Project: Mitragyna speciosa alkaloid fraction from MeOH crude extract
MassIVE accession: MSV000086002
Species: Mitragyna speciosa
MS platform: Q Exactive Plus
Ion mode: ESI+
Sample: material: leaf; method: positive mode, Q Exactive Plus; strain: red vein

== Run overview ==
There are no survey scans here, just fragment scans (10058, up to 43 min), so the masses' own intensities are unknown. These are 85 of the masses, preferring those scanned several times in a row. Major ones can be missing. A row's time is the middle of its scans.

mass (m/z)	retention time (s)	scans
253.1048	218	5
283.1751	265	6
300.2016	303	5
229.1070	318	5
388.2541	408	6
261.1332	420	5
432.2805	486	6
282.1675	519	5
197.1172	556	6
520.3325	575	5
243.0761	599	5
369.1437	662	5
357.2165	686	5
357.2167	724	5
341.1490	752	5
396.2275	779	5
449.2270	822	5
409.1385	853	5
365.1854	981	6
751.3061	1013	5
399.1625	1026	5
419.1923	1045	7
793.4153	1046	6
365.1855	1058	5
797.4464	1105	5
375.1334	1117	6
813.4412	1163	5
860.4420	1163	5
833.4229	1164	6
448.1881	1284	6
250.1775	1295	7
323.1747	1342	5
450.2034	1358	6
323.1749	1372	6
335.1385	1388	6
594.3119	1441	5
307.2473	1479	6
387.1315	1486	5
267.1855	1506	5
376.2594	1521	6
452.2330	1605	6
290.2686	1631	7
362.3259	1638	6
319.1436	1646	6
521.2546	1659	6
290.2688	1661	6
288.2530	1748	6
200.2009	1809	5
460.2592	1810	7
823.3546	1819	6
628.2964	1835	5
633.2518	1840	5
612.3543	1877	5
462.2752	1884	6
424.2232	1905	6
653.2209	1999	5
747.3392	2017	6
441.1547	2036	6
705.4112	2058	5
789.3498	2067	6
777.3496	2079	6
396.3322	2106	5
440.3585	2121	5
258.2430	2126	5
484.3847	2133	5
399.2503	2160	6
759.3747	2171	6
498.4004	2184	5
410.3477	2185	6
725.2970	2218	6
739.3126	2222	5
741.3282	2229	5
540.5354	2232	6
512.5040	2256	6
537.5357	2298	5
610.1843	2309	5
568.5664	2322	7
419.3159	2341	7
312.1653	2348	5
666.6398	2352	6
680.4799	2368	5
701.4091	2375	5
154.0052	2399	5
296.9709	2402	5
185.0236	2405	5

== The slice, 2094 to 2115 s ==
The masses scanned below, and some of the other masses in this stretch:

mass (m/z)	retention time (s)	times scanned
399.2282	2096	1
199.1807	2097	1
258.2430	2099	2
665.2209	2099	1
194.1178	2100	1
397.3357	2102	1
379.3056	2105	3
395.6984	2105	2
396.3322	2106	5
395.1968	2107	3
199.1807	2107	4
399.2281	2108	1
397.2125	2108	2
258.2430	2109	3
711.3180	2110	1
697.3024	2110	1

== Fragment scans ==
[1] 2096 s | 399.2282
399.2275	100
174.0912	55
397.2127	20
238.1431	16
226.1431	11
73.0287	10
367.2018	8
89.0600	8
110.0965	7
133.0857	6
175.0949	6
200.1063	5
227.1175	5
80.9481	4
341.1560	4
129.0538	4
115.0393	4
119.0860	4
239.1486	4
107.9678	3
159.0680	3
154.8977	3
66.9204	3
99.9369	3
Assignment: C23H30N2O4, [M+H]+: Mitragynine or an isomer (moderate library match). c1(OC)cccc2[nH]c3c(c12)CCN1CC(CC)C(C(=COC)C(=O)OC)CC31.
Fragment ions: m/z 399.2275 C23H31N2O4+ (precursor); m/z 367.2018 C22H27N2O3+; m/z 238.1431 C13H20NO3+; m/z 226.1431 C12H20NO3+; m/z 200.1063 C13H14NO+; m/z 174.0912 C11H12NO+; m/z 129.0538 C6H9O3+; m/z 110.0965 C7H12N+

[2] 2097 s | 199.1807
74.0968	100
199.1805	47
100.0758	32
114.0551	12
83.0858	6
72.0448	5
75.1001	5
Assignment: C11H23N2O+; most likely C11H22N2O as [M+H]+. No structure assigned. (p = 0.95). Likely class: Organic carbonic acids and derivatives.
Candidates for C11H22N2O [M+H]+, with the chance of each: 3-cyclohexyl-1,1-diethylurea, CCN(CC)C(=O)NC1CCCCC1 (20%); something else (80%)
Fragment ions: m/z 199.1805 C11H23N2O+ (precursor); m/z 100.0758 C5H10NO+; m/z 83.0858 C6H11+; m/z 74.0968 C4H12N+; m/z 72.0448 C3H6NO+

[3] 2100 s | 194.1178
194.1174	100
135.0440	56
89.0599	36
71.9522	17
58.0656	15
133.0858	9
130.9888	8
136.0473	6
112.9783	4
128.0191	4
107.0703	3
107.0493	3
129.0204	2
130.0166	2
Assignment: Composition C11H16NO2+; not identified further. (p = 1.00).
Candidates for C11H16NO2 [M]+, with the chance of each: (4-carboxyphenyl)methyl-trimethylazanium, C[N+](C)(C)Cc1ccc(C(=O)O)cc1 (23%); something else (77%)
Fragment ions: m/z 194.1174 C11H16NO2+ (precursor); m/z 135.0440 C8H7O2+; m/z 107.0493 C7H7O+; m/z 58.0656 C3H8N+

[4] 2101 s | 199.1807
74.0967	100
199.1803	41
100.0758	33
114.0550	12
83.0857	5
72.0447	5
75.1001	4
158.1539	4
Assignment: C11H23N2O+; most likely C11H22N2O as [M+H]+. No structure assigned. (p = 0.95). Likely class: Organic carbonic acids and derivatives.
Candidates for C11H22N2O [M+H]+, with the chance of each: 3-cyclohexyl-1,1-diethylurea, CCN(CC)C(=O)NC1CCCCC1 (20%); something else (80%)
Fragment ions: m/z 199.1803 C11H23N2O+ (precursor); m/z 158.1539 C9H20NO+; m/z 100.0758 C5H10NO+; m/z 83.0857 C6H11+; m/z 74.0967 C4H12N+; m/z 72.0447 C3H6NO+

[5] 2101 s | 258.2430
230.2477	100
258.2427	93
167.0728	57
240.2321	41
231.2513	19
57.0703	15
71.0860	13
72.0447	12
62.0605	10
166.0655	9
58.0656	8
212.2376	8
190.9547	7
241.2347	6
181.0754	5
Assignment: C15H32NO2+; most likely C15H31NO2 as [M+H]+. No structure assigned. (p = 0.90).
Candidates for C15H31NO2 [M+H]+, with the chance of each: CCCCCCCCCCCCN(C=O)CCO (in silico) (20%); something else (80%)
Fragment ions: m/z 258.2427 C15H32NO2+ (precursor); m/z 240.2321 C15H30NO+; m/z 230.2477 C14H32NO+; m/z 212.2376 C14H30N+; m/z 72.0447 C3H6NO+; m/z 71.0860 C5H11+; m/z 62.0605 C2H8NO+; m/z 58.0656 C3H8N+; m/z 57.0703 C4H9+

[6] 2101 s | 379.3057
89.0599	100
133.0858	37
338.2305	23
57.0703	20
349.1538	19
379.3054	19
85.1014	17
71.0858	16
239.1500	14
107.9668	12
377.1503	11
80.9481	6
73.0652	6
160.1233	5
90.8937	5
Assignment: Composition C20H43O6+; not identified further. (p = 1.00).
Fragment ions: m/z 379.3054 C20H43O6+ (precursor); m/z 239.1500 C10H23O6+; m/z 133.0858 C6H13O3+; m/z 89.0599 C4H9O2+; m/z 85.1014 C6H13+; m/z 73.0652 C4H9O+; m/z 71.0858 C5H11+; m/z 57.0703 C4H9+

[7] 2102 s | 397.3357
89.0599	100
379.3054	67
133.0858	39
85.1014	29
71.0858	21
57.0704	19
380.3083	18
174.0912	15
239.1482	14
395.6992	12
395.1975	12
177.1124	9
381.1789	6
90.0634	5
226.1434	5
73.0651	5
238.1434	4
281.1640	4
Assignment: C20H46NO6+; most likely C20H42O6 as [M+NH4]+. No structure assigned. (p = 0.84) Likely class: Organooxygen compounds. What was isolated is the M+1 isotope of that ion.

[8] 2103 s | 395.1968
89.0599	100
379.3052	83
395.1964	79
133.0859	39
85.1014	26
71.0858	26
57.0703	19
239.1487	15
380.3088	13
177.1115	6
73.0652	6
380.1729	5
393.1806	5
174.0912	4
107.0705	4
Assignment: C23H27N2O4+; most likely C23H26N2O4 as [M+H]+. No structure assigned. (p = 0.84).
Fragment ions: m/z 395.1964 C23H27N2O4+ (precursor); m/z 174.0912 C11H12NO+; m/z 107.0705 C4H11O3+; m/z 85.1014 C6H13+; m/z 73.0652 C4H9O+; m/z 71.0858 C5H11+; m/z 57.0703 C4H9+

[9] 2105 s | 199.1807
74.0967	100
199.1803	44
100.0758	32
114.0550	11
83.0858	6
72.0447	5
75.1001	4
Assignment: C11H23N2O+; most likely C11H22N2O as [M+H]+. No structure assigned. (p = 0.95).
Candidates for C11H22N2O [M+H]+, with the chance of each: 3-cyclohexyl-1,1-diethylurea, CCN(CC)C(=O)NC1CCCCC1 (20%); something else (80%)
Fragment ions: m/z 199.1803 C11H23N2O+ (precursor); m/z 100.0758 C5H10NO+; m/z 83.0858 C6H11+; m/z 74.0967 C4H12N+; m/z 72.0447 C3H6NO+

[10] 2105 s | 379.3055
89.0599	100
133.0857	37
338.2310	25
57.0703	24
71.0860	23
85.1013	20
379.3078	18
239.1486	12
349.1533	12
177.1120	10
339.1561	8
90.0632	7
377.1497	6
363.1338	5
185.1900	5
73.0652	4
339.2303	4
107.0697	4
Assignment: Composition C20H43O6+; not identified further. (p = 1.00). Likely class: Organooxygen compounds.
Fragment ions: m/z 379.3078 C20H43O6+ (precursor); m/z 239.1486 C10H23O6+; m/z 185.1900 C12H25O+; m/z 177.1120 C8H17O4+; m/z 133.0857 C6H13O3+; m/z 107.0697 C4H11O3+; m/z 89.0599 C4H9O2+; m/z 85.1013 C6H13+; m/z 73.0652 C4H9O+; m/z 71.0860 C5H11+; m/z 57.0703 C4H9+

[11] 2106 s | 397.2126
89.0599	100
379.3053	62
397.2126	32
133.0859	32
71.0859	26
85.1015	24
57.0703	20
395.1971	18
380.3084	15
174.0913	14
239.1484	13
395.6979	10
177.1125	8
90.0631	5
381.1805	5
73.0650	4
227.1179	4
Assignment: C23H29N2O4+; most likely C23H28N2O4 as [M+H]+. No structure assigned. (p = 0.95).
Fragment ions: m/z 397.2126 C23H29N2O4+ (precursor); m/z 381.1805 C22H25N2O4+; m/z 227.1179 C14H15N2O+; m/z 174.0913 C11H12NO+; m/z 85.1015 C6H13+; m/z 73.0650 C4H9O+; m/z 71.0859 C5H11+; m/z 57.0703 C4H9+

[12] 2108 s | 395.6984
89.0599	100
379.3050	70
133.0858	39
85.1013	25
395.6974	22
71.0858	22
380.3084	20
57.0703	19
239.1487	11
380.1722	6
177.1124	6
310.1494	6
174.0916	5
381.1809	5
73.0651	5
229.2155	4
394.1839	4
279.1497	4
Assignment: Fragments with one fitting formula: 89.0599 C4H9O2+, 85.1013 C6H13+, 71.0858 C5H11+, 57.0703 C4H9+. Possible markers: 89.0599 (polyethylene glycol unit).

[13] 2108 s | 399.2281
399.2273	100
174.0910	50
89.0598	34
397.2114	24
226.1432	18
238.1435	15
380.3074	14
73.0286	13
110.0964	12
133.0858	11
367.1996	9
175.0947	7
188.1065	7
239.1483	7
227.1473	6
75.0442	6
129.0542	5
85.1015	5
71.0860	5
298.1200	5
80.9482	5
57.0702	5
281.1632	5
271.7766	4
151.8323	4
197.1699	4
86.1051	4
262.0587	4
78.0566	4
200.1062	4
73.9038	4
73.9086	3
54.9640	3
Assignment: Tentatively Mitragynine, CCC1CN2CCc3c([nH]c4cccc(OC)c34)C2CC1C(=COC)C(=O)OC (C23H30N2O4, [M+H]+). (p = 0.58). Likely class: Corynanthean-type alkaloids.
Candidates for C23H30N2O4 [M+H]+, with the chance of each: Mitragynine, CCC1CN2CCc3c([nH]c4cccc(OC)c34)C2CC1C(=COC)C(=O)OC (58%); CCC1(C=C(OC)C(=O)OC)CCCN2CCc3c([nH]c4ccc(OC)cc34)C21 (6%); CCC1CN2CCC3(O)C(=Nc4cccc(C)c43)C2CC1C(=COC)C(=O)OC (5%); CCC1CN2CCc3c([nH]c4cccc(OC)c34)C2CC1C(=CCO)C(=O)OC (4%); CCC1CN2CCc3c([nH]c4cccc(OC)c34)C2CC1C(=COC)C(=O)CO (3%); something else (24%)
Fragment ions: m/z 399.2273 C23H31N2O4+ (precursor); m/z 298.1200 C18H18O4+•; m/z 238.1435 C13H20NO3+; m/z 226.1432 C12H20NO3+; m/z 200.1062 C13H14NO+; m/z 188.1065 C12H14NO+; m/z 174.0910 C11H12NO+; m/z 129.0542 C6H9O3+; m/z 110.0964 C7H12N+; m/z 85.1015 C6H13+; m/z 75.0442 C3H7O2+; m/z 73.0286 C3H5O2+; m/z 71.0860 C5H11+; m/z 57.0702 C4H9+

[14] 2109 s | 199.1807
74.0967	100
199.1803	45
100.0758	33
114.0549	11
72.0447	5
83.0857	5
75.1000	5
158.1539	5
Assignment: C11H23N2O+; most likely C11H22N2O as [M+H]+. No structure assigned. (p = 0.95).
Candidates for C11H22N2O [M+H]+, with the chance of each: 3-cyclohexyl-1,1-diethylurea, CCN(CC)C(=O)NC1CCCCC1 (20%); something else (80%)
Fragment ions: m/z 199.1803 C11H23N2O+ (precursor); m/z 158.1539 C9H20NO+; m/z 100.0758 C5H10NO+; m/z 83.0857 C6H11+; m/z 74.0967 C4H12N+; m/z 72.0447 C3H6NO+

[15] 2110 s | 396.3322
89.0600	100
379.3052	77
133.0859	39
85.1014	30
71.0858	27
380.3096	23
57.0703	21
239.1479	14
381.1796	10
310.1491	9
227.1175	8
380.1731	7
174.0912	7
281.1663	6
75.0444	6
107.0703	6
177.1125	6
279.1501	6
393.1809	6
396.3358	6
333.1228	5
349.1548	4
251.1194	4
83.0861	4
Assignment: C20H46NO6+; most likely C20H42O6 as [M+NH4]+. No structure assigned. (p = 0.95).
Candidates for C20H42O6 [M+NH4]+, with the chance of each: 2-[2-[2-[2-(2-decoxyethoxy)ethoxy]ethoxy]ethoxy]ethanol, CCCCCCCCCCOCCOCCOCCOCCOCCO (52%); CCCCC(C)CCCCOCCOCCOCCOCCOCCO (6%); CCCCCCC(C)CCOCCOCCOCCOCCOCCO (5%); CC(C)CCCCCCCOCCOCCOCCOCCOCCO (4%); CCCCCC(C)CCCOCCOCCOCCOCCOCCO (4%); something else (29%)
Fragment ions: m/z 396.3358 C20H46NO6+ (precursor); m/z 379.3052 C20H43O6+; m/z 239.1479 C10H23O6+; m/z 177.1125 C8H17O4+; m/z 133.0859 C6H13O3+; m/z 107.0703 C4H11O3+; m/z 89.0600 C4H9O2+; m/z 85.1014 C6H13+; m/z 83.0861 C6H11+; m/z 75.0444 C3H7O2+; m/z 71.0858 C5H11+; m/z 57.0703 C4H9+

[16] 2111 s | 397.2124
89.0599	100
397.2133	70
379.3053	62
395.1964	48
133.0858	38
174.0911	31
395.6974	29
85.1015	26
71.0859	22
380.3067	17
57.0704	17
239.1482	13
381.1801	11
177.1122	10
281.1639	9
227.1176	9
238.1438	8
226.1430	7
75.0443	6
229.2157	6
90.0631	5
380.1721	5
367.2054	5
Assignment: C23H29N2O4+; most likely C23H28N2O4 as [M+H]+. No structure assigned. (p = 0.95).
Fragment ions: m/z 397.2133 C23H29N2O4+ (precursor); m/z 381.1801 C22H25N2O4+; m/z 281.1639 C18H21N2O+; m/z 238.1438 C13H20NO3+; m/z 227.1176 C14H15N2O+; m/z 226.1430 C12H20NO3+; m/z 174.0911 C11H12NO+; m/z 85.1015 C6H13+; m/z 75.0443 C3H7O2+; m/z 71.0859 C5H11+; m/z 57.0704 C4H9+

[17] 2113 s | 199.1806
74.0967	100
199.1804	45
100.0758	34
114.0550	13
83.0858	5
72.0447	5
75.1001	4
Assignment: C11H23N2O+; most likely C11H22N2O as [M+H]+. No structure assigned. (p = 0.95).
Candidates for C11H22N2O [M+H]+, with the chance of each: 3-cyclohexyl-1,1-diethylurea, CCN(CC)C(=O)NC1CCCCC1 (20%); something else (80%)
Fragment ions: m/z 199.1804 C11H23N2O+ (precursor); m/z 100.0758 C5H10NO+; m/z 83.0858 C6H11+; m/z 74.0967 C4H12N+; m/z 72.0447 C3H6NO+

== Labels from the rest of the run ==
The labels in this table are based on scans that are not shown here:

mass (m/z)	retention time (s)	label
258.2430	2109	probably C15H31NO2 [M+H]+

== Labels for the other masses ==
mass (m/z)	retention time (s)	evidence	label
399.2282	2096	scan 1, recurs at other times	tentatively Mitragynine or an isomer, C23H30N2O4 [M+H]+ (perhaps background, or a peak's tail)
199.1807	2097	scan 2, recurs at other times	probably C11H22N2O [M+H]+ (perhaps background, or a peak's tail)
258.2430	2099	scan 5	probably C15H31NO2 [M+H]+
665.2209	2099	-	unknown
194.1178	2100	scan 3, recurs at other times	C11H16NO2+ (perhaps background, or a peak's tail)
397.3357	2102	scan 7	perhaps an isotope peak of C20H46NO6+
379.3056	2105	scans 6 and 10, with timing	probably [M+H]+ of the molecule that gives 396.3322 (C20H42O6), in a PEG-type series, so probably a contaminant
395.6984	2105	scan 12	unknown
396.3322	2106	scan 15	probably C20H42O6 [M+NH4]+, in a PEG-type series, so probably a contaminant
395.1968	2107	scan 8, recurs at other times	probably C23H26N2O4 [M+H]+ (perhaps background, or a peak's tail)
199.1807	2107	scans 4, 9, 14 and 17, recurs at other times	probably C11H22N2O [M+H]+ (perhaps background, or a peak's tail)
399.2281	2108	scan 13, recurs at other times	tentatively Mitragynine, C23H30N2O4 [M+H]+ (perhaps background, or a peak's tail)
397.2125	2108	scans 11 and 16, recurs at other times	probably C23H28N2O4 [M+H]+ (perhaps background, or a peak's tail)
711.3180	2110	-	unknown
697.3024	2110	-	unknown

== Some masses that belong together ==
- At 2106 s, 2 masses probably come from one molecule, C20H42O6, in a PEG-type series, so probably a contaminant: 396.3322 [M+NH4]+ and 379.3056 [M+H]+.